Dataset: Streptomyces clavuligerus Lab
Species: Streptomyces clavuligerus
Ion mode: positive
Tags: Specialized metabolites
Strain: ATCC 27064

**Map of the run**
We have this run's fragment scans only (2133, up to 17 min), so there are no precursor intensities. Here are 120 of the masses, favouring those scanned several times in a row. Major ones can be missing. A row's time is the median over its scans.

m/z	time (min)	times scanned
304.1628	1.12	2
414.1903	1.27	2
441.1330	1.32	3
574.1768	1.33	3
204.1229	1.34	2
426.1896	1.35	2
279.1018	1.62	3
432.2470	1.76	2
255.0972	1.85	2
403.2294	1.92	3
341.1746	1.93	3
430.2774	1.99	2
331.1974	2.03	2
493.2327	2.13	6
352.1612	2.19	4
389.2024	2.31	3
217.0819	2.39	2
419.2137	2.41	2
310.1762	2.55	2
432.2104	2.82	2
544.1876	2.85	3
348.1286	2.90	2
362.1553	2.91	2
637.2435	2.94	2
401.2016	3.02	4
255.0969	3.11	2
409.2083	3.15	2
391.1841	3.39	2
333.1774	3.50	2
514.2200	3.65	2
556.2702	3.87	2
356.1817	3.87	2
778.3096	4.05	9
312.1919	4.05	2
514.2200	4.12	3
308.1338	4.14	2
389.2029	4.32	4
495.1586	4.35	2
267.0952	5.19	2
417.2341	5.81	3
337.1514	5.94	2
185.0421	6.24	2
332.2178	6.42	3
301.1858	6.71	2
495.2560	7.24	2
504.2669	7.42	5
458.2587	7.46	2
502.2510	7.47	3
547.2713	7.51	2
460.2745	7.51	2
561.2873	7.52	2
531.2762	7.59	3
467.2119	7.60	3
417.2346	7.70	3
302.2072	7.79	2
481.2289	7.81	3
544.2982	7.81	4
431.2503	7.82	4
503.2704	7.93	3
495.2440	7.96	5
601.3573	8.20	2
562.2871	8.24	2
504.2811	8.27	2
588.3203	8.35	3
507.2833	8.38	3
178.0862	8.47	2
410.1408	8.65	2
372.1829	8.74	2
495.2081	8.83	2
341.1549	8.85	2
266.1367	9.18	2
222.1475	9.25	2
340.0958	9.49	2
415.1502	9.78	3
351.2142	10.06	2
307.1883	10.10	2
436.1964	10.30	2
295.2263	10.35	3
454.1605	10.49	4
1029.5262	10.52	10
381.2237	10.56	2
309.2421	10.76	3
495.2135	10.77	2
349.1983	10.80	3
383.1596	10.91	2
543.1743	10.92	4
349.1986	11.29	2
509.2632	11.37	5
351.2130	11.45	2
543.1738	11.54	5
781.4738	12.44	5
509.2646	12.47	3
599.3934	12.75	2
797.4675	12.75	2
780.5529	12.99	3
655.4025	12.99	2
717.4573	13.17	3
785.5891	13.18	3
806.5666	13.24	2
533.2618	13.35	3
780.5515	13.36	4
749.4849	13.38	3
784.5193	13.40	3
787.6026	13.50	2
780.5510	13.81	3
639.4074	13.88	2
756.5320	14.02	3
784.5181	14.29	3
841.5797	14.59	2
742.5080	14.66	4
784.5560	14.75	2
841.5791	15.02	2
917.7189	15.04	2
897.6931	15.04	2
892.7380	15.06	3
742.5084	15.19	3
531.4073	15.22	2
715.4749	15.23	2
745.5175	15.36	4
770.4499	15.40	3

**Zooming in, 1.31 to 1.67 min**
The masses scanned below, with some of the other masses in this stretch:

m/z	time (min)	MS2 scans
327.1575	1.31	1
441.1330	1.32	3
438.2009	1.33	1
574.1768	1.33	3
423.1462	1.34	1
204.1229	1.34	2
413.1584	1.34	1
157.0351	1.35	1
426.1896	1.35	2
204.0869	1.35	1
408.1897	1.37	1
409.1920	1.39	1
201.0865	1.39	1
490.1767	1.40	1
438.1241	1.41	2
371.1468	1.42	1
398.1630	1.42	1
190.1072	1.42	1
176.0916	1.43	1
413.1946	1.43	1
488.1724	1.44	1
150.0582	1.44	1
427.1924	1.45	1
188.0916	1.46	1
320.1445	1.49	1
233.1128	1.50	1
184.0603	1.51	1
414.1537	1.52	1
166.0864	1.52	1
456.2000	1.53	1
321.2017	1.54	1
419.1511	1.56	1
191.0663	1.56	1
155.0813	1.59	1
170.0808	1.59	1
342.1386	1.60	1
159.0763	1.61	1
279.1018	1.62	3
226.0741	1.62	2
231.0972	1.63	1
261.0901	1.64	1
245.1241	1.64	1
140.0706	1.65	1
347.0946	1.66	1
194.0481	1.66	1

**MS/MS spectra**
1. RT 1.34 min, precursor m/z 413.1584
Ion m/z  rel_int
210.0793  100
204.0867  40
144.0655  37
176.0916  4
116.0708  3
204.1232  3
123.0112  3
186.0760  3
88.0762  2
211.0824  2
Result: Mass differences fit C8H13NO5 to 210.0793. By mass alone: 144.0655 C6H10NO3+. Tentative formulas, best first: C15H29N2O9S+, score 0.09. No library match.

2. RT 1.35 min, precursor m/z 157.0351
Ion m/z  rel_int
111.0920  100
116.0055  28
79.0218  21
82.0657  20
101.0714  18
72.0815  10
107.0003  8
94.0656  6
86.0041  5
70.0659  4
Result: Tentative composition C4H13O2S2+. The call may need more than this one scan.

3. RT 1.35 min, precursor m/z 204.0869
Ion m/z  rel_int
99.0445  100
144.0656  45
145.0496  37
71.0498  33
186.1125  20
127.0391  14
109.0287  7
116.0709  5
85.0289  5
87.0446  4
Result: The ion is C8H14NO5+.
Peak assignments: 145.0496 C6H9O4+ (loss of C2H5NO); 144.0656 C6H10NO3+ (loss of C2H4O2); 127.0391 C6H7O3+ (loss of C2H7NO2); 116.0709 C5H10NO2+ (loss of C3H4O3); 109.0287 C6H5O2+; 99.0445 C5H7O2+ (loss of C3H7NO3); 87.0446 C4H7O2+ (loss of C4H7NO3); 85.0289 C4H5O2+ (loss of C4H9NO3); 71.0498 C4H7O+ (loss of C4H7NO4)

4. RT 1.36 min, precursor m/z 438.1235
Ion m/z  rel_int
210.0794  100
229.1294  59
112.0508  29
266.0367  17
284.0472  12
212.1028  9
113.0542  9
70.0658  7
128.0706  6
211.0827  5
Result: By mass alone: 128.0706 C6H10NO2+, 112.0508 C4H6N3O+, 70.0658 C4H8N+. Formula: undetermined. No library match.

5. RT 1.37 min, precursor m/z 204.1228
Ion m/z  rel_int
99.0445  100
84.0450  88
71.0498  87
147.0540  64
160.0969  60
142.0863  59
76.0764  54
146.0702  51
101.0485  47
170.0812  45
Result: By mass alone: 160.0969 C7H14NO3+, 142.0863 C7H12NO2+, 99.0445 C5H7O2+, 84.0450 C4H6NO+. Commonly read as 84.0450 (glutamate or glutamine fragment), though other structures fit. Formula: undetermined. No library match.

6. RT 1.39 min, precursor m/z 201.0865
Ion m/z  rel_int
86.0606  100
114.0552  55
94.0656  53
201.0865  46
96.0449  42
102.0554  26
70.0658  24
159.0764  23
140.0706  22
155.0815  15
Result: The ion is C8H13N2O4+.
Peak assignments: 201.0865 precursor; 159.0764 C6H11N2O3+ (loss of C2H2O); 155.0815 C7H11N2O2+ (loss of CH2O2); 140.0706 C7H10NO2+ (loss of CH3NO2); 114.0552 C5H8NO2+ (loss of C3H5NO2); 102.0554 C4H8NO2+ (loss of C4H5NO2); 96.0449 C5H6NO+ (loss of C3H7NO3); 94.0656 C6H8N+ (loss of C2H5NO4); 86.0606 C4H8NO+ (loss of C4H5NO3); 70.0658 C4H8N+ (loss of C4H5NO4)
Structure candidates for C8H12N2O4 [M+H]+, most likely first: NC(CC1CN2C(=O)CC2O1)C(=O)O: 0.16; not listed: 0.84

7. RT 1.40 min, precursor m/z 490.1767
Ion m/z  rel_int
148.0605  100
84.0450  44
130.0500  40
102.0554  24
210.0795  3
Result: Reads as magnesium adduct ion (MgC17H30N4O11+).

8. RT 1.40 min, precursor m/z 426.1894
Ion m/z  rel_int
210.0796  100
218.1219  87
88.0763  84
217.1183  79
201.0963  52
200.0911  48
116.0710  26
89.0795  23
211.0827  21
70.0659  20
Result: By mass alone: 116.0710 C5H10NO2+, 88.0763 C4H10NO+. Formula: undetermined. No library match.

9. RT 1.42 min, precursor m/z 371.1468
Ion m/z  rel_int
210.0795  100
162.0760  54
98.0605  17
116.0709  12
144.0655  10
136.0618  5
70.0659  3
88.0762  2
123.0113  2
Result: By mass alone: 144.0655 C6H10NO3+, 136.0618 C5H6N5+, 116.0709 C5H10NO2+, 98.0605 C5H8NO+. Formula: undetermined. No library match.

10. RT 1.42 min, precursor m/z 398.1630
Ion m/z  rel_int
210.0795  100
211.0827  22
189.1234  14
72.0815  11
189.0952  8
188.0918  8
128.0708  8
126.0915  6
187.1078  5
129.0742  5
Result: By mass alone: 128.0708 C6H10NO2+, 126.0915 C7H12NO+. Formula: undetermined. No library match.

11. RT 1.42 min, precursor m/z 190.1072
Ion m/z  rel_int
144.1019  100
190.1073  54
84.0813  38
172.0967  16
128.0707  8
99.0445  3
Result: The ion is C8H16NO4+.
Peak assignments: 190.1073 precursor; 172.0967 C8H14NO3+ (loss of H2O); 144.1019 C7H14NO2+ (loss of CH2O2); 128.0707 C6H10NO2+ (loss of C2H6O2); 84.0813 C5H10N+ (loss of C3H6O4)

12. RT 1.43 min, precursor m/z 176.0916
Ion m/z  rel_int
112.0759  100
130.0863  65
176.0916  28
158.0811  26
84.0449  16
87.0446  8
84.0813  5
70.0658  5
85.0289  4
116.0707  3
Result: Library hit: CCNC(CCC(=O)O)C(=O)O; C7H13NO4; [M+H]+.
Peak assignments: 176.0916 precursor; 158.0811 C7H12NO3+ (loss of H2O); 130.0863 C6H12NO2+ (loss of CH2O2); 112.0759 C6H10NO+ (loss of CH2O2 + H2O); 85.0289 C4H5O2+ (loss of C3H9NO2); 84.0813 C5H10N+ (loss of C2H4O4); 84.0449 C4H6NO+ (loss of C3H8O3)

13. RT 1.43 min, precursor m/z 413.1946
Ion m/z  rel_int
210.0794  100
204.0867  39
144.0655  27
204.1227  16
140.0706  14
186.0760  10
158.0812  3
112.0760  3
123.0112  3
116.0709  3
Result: By mass alone: 144.0655 C6H10NO3+, 140.0706 C7H10NO2+. Formula: undetermined. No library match.

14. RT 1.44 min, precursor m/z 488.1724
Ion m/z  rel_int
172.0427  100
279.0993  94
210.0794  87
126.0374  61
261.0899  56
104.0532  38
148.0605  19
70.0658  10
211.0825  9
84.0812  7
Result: By mass alone: 148.0605 C5H10NO4+, 84.0812 C5H10N+. Formula: undetermined. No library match.

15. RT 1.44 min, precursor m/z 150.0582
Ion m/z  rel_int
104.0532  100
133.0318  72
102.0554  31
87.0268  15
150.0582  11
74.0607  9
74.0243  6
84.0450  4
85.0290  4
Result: Methionine, C5H11NO2S, [M+H]+, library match (level 2). SMILES CSCCC(N)C(=O)O No standard was run, so an isomer is possible.
Peak assignments: 150.0582 precursor; 133.0318 C5H9O2S+ (loss of NH3); 104.0532 C4H10NS+ (loss of CH2O2); 102.0554 C4H8NO2+ (loss of CH4S); 87.0268 C4H7S+ (loss of CH5NO2); 85.0290 C4H5O2+; 84.0450 C4H6NO+; 74.0607 C3H8NO+ (loss of C2H4OS); 74.0243 C2H4NO2+ (loss of C3H8S)

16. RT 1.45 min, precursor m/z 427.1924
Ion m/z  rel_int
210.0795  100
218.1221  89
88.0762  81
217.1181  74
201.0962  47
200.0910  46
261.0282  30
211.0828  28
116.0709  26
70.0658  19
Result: By mass alone: 116.0709 C5H10NO2+, 88.0762 C4H10NO+. Formula: undetermined. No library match.

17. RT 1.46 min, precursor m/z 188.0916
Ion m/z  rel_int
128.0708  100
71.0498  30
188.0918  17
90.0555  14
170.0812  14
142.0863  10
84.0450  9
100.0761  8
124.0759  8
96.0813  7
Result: C8H14NO4+; most likely C8H13NO4 as [M+H]+. No structure assigned.
Peak assignments: 188.0918 precursor; 170.0812 C8H12NO3+ (loss of H2O); 142.0863 C7H12NO2+ (loss of CH2O2); 128.0708 C6H10NO2+ (loss of C2H4O2); 124.0759 C7H10NO+ (loss of CH2O2 + H2O); 100.0761 C5H10NO+ (loss of C3H4O3); 96.0813 C6H10N+ (loss of C2H4O4); 90.0555 C3H8NO2+ (loss of C5H6O2); 84.0450 C4H6NO+ (loss of C4H8O3); 71.0498 C4H7O+ (loss of C4H7NO3)

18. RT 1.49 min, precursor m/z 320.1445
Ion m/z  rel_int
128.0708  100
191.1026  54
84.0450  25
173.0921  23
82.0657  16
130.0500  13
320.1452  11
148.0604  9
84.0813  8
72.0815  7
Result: [M+H]+ of C12H21N3O7; best candidate, uncertain: gamma-glutamyl-meso-diaminopimelic acid, NC(CCCC(NC(=O)CCC(N)C(=O)O)C(=O)O)C(=O)O.
Peak assignments: 320.1452 precursor; 191.1026 C7H15N2O4+ (loss of C5H7NO3); 173.0921 C7H13N2O3+ (loss of C5H9NO4); 148.0604 C5H10NO4+ (loss of C7H12N2O3); 130.0500 C5H8NO3+ (loss of C7H14N2O4); 128.0708 C6H10NO2+ (loss of C6H12N2O5); 84.0813 C5H10N+; 84.0450 C4H6NO+; 82.0657 C5H8N+; 72.0815 C4H10N+
Structure candidates for C12H21N3O7 [M+H]+, most likely first: gamma-glutamyl-meso-diaminopimelic acid, NC(CCCC(NC(=O)CCC(N)C(=O)O)C(=O)O)C(=O)O: 0.64; NC(CCCC(N)C(=O)OC(=O)C(N)CCC(=O)O)C(=O)O: 0.04; not listed: 0.32

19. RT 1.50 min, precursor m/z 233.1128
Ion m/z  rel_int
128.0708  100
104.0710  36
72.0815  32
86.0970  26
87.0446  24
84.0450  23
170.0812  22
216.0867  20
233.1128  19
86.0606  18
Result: The ion is C9H17N2O5+.
Peak assignments: 233.1128 precursor; 216.0867 C9H14NO5+ (loss of NH3); 170.0812 C8H12NO3+ (loss of CH5NO2); 128.0708 C6H10NO2+ (loss of C3H7NO3); 104.0710 C4H10NO2+ (loss of C5H7NO3); 87.0446 C4H7O2+ (loss of C5H10N2O3); 86.0970 C5H12N+ (loss of C4H5NO5); 86.0606 C4H8NO+ (loss of C5H9NO4); 84.0450 C4H6NO+ (loss of C5H11NO4); 72.0815 C4H10N+ (loss of C5H7NO5)

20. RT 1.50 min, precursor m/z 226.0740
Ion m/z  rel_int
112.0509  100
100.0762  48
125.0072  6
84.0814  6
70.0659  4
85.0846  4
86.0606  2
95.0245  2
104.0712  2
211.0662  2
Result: By mass alone: 112.0509 C4H6N3O+, 100.0762 C5H10NO+, 84.0814 C5H10N+. Tentative formulas, best first: C10H13ClN3O+, score 0.38. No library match.

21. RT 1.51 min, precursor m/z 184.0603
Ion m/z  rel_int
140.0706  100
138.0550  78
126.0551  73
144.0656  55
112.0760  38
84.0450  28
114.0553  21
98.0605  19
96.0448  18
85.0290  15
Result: The ion is C8H10NO4+.
Peak assignments: 140.0706 C7H10NO2+ (loss of CO2); 138.0550 C7H8NO2+ (loss of CH2O2); 126.0551 C6H8NO2+ (loss of C2H2O2); 114.0553 C5H8NO2+ (loss of C3H2O2); 112.0760 C6H10NO+ (loss of C2O3); 98.0605 C5H8NO+ (loss of C3H2O3); 96.0448 C5H6NO+ (loss of C3H4O3); 85.0290 C4H5O2+ (loss of C4H5NO2); 84.0450 C4H6NO+ (loss of C4H4O3)

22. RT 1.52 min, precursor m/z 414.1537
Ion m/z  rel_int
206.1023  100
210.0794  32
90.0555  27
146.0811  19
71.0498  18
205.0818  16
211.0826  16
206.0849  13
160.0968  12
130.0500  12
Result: By mass alone: 160.0968 C7H14NO3+, 146.0811 C6H12NO3+, 130.0500 C5H8NO3+, 90.0555 C3H8NO2+. Formula: undetermined. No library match.

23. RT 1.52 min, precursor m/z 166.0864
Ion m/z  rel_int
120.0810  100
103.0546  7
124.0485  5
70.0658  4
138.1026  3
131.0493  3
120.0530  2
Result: Neutral formula C9H11NO2 ([M+H]+); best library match Phenylalanine, SMILES NC(Cc1ccccc1)C(=O)O. No standard was run, so an isomer is possible.
Peak assignments: 131.0493 C9H7O+ (loss of H2O + NH3); 120.0810 C8H10N+ (loss of CH2O2); 103.0546 C8H7+ (loss of CH5NO2)

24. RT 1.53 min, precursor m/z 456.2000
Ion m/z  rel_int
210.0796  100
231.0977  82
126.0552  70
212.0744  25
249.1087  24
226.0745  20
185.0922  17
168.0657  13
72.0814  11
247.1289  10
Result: By mass alone: 168.0657 C8H10NO3+, 126.0552 C6H8NO2+, 72.0814 C4H10N+. Formula: undetermined. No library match.

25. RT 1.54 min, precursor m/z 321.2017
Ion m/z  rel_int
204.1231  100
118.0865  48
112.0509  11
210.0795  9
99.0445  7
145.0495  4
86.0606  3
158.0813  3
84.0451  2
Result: By mass alone: 118.0865 C5H12NO2+, 112.0509 C4H6N3O+, 99.0445 C5H7O2+. Tentative formulas, best first: C14H29N2O6+, score 0.35. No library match.

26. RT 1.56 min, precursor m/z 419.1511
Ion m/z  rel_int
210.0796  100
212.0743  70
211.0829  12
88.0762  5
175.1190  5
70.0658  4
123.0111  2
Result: The ion is C14H31N2O8S2+. Class: Oxazinanes.
Peak assignments: 212.0743 C10H14NO2S+; 210.0796 C7H16NO4S+; 88.0762 C4H10NO+; 70.0658 C4H8N+

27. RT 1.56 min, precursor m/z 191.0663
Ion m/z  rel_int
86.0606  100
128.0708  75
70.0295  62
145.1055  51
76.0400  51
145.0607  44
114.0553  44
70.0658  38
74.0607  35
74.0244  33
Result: C6H11N2O5+; most likely C6H10N2O5 as [M+H]+. No structure assigned.
Peak assignments: 145.0607 C5H9N2O3+ (loss of CH2O2); 114.0553 C5H8NO2+ (loss of CH3NO3); 86.0606 C4H8NO+ (loss of C2H3NO4); 76.0400 C2H6NO2+ (loss of C4H5NO3); 74.0607 C3H8NO+ (loss of C3H3NO4); 74.0244 C2H4NO2+ (loss of C4H7NO3); 70.0658 C4H8N+ (loss of C2H3NO5); 70.0295 C3H4NO+ (loss of C3H7NO4)

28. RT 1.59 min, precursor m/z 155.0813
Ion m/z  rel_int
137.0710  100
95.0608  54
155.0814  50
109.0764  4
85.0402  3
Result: C7H11N2O2+; most likely C7H10N2O2 as [M+H]+. No structure assigned.
Peak assignments: 155.0814 precursor; 137.0710 C7H9N2O+ (loss of H2O); 95.0608 C5H7N2+ (loss of C2H4O2)

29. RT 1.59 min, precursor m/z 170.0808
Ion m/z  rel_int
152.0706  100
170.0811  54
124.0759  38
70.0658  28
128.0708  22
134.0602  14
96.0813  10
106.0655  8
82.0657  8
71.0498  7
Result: The ion is C8H12NO3+.
Peak assignments: 170.0811 precursor; 152.0706 C8H10NO2+ (loss of H2O); 134.0602 C8H8NO+ (loss of 2 H2O); 128.0708 C6H10NO2+ (loss of C2H2O); 124.0759 C7H10NO+ (loss of CH2O2); 106.0655 C7H8N+ (loss of CH2O2 + H2O); 96.0813 C6H10N+ (loss of C2H2O3); 82.0657 C5H8N+ (loss of C3H4O3); 71.0498 C4H7O+ (loss of C4H5NO2); 70.0658 C4H8N+ (loss of C4H4O3)

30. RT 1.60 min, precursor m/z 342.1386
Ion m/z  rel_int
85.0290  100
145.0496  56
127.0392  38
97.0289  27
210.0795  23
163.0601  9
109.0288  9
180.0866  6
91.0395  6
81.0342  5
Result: C12H24NO10+; most likely C12H20O10 as [M+NH4]+. No structure assigned.
Peak assignments: 180.0866 C6H14NO5+ (loss of C6H10O5); 163.0601 C6H11O5+ (loss of C6H13NO5); 145.0496 C6H9O4+ (loss of C6H15NO6); 127.0392 C6H7O3+; 109.0288 C6H5O2+; 97.0289 C5H5O2+; 91.0395 C3H7O3+; 85.0290 C4H5O2+; 81.0342 C5H5O+
Structure candidates for C12H20O10 [M+NH4]+, most likely first: OCC1OC(OC2(CO)OC3COC2C3O)C(O)C(O)C1O: 0.05; OCC1OC(OC2C3COC(O3)C(O)C2O)C(O)C(O)C1O: 0.05; OCC1OC2OC3C(OC(CO)C(O)C3O)OC2C(O)C1O: 0.04; not listed: 0.86

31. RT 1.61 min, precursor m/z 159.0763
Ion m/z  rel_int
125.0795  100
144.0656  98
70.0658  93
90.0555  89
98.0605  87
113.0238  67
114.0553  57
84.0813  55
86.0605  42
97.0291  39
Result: The ion is C6H11N2O3+.
Peak assignments: 114.0553 C5H8NO2+ (loss of CH3NO); 113.0238 C5H5O3+ (loss of CH6N2); 98.0605 C5H8NO+ (loss of CH3NO2); 97.0291 C5H5O2+ (loss of CH6N2O); 90.0555 C3H8NO2+ (loss of C3H3NO); 86.0605 C4H8NO+ (loss of C2H3NO2); 84.0813 C5H10N+ (loss of CHNO3); 70.0658 C4H8N+ (loss of C2H3NO3)

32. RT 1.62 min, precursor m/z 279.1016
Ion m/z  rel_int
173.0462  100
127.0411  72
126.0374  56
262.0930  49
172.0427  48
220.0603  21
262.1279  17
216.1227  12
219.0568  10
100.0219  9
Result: Formula: undetermined. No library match.

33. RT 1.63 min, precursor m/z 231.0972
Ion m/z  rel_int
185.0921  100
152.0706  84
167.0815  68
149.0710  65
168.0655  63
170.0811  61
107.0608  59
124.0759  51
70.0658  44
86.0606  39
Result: C9H15N2O5+; most likely C9H14N2O5 as [M+H]+. No structure assigned.
Peak assignments: 185.0921 C8H13N2O3+ (loss of CH2O2); 170.0811 C8H12NO3+ (loss of CH3NO2); 168.0655 C8H10NO3+ (loss of CH5NO2); 167.0815 C8H11N2O2+ (loss of CH2O2 + H2O); 152.0706 C8H10NO2+ (loss of CH5NO3); 149.0710 C8H9N2O+; 124.0759 C7H10NO+ (loss of C2H5NO4); 107.0608 C6H7N2+ (loss of C3H8O5); 86.0606 C4H8NO+ (loss of C5H7NO4); 70.0658 C4H8N+ (loss of C5H7NO5)

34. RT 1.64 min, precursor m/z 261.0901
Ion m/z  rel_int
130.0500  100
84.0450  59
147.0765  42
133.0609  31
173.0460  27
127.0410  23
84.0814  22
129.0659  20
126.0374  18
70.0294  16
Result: Tentative composition C10H17N2O4S+. The call may need more than this one scan.
Peak assignments: 147.0765 C5H11N2O3+ (loss of C5H6OS); 133.0609 C4H9N2O3+ (loss of C6H8OS); 130.0500 C5H8NO3+ (loss of C5H9NOS); 129.0659 C5H9N2O2+ (loss of C5H8O2S); 127.0410 C9H5N+•; 126.0374 C6H8NS+ (loss of C4H9NO4); 84.0814 C5H10N+ (loss of C5H7NO4S); 84.0450 C4H6NO+ (loss of C6H11NO3S); 70.0294 C3H4NO+ (loss of C7H13NO3S)
Structure candidates for C10H16N2O4S [M+H]+, most likely first: PyroGlu-Met, CSCCC(NC(=O)C1CCC(=O)N1)C(=O)O: 0.24; not listed: 0.76

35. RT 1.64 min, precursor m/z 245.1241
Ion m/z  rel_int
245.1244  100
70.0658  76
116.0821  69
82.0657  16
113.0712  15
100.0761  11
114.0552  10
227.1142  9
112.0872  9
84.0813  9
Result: The ion is C9H17N4O4+.
Peak assignments: 245.1244 precursor; 227.1142 C9H15N4O3+ (loss of H2O); 116.0821 C4H10N3O+ (loss of C5H7NO3); 114.0552 C5H8NO2+ (loss of C4H9N3O2); 113.0712 C5H9N2O+ (loss of C4H8N2O3); 112.0872 C5H10N3+ (loss of C4H7NO4); 100.0761 C5H10NO+ (loss of C4H7N3O3); 84.0813 C5H10N+ (loss of C4H7N3O4); 82.0657 C5H8N+ (loss of C4H9N3O4); 70.0658 C4H8N+ (loss of C5H9N3O4)
Structure candidates for C9H16N4O4 [M+H]+, most likely first: N=C(N)NCCC(O)C(C(=O)O)N1CCC1=O: 0.11; not listed: 0.89

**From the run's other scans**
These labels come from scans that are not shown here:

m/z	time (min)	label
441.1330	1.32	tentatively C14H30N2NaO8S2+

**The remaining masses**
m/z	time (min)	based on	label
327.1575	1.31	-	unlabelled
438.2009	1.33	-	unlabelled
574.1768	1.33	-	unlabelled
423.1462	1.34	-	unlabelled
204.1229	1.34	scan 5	unlabelled
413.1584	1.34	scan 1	unlabelled
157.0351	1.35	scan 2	tentatively C4H13O2S2+
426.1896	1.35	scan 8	unlabelled
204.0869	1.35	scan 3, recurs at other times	C8H14NO5+ (perhaps background, or a peak's tail)
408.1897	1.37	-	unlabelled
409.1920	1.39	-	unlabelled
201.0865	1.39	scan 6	C8H13N2O4+
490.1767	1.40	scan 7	probably a magnesium adduct ion
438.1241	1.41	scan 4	unlabelled
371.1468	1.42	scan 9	unlabelled
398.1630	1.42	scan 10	unlabelled
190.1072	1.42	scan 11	C8H16NO4+
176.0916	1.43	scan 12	putatively CCNC(CCC(=O)O)C(=O)O, C7H13NO4 [M+H]+
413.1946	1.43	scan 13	unlabelled
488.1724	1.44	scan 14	unlabelled
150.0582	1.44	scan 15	putatively Methionine, C5H11NO2S [M+H]+
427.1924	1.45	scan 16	unlabelled
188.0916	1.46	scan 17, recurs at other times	probably C8H13NO4 [M+H]+ (perhaps background, or a peak's tail)
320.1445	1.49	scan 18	tentatively gamma-glutamyl-meso-diaminopimelic acid, C12H21N3O7 [M+H]+
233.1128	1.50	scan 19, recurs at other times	C9H17N2O5+ (perhaps background, or a peak's tail)
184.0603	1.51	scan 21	C8H10NO4+
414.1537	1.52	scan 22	unlabelled
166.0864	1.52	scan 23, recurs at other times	putatively Phenylalanine, C9H11NO2 [M+H]+ (perhaps background, or a peak's tail)
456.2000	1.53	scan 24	unlabelled
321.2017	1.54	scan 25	unlabelled
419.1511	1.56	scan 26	C14H31N2O8S2+
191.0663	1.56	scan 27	probably C6H10N2O5 [M+H]+
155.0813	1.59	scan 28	probably C7H10N2O2 [M+H]+
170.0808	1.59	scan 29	C8H12NO3+
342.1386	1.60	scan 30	probably C12H20O10 [M+NH4]+
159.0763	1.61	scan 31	C6H11N2O3+
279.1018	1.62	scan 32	unlabelled
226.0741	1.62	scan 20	unlabelled
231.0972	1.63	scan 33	probably C9H14N2O5 [M+H]+
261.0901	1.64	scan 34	tentatively C10H17N2O4S+
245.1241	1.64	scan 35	C9H17N4O4+
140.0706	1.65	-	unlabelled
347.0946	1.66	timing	probably [M+Na]+ of the molecule that gives 342.1386 (C12H20O10)
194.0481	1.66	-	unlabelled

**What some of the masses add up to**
- At 1.60 min, 2 masses probably come from one molecule, C12H20O10: 342.1386 [M+NH4]+ and 347.0946 [M+Na]+.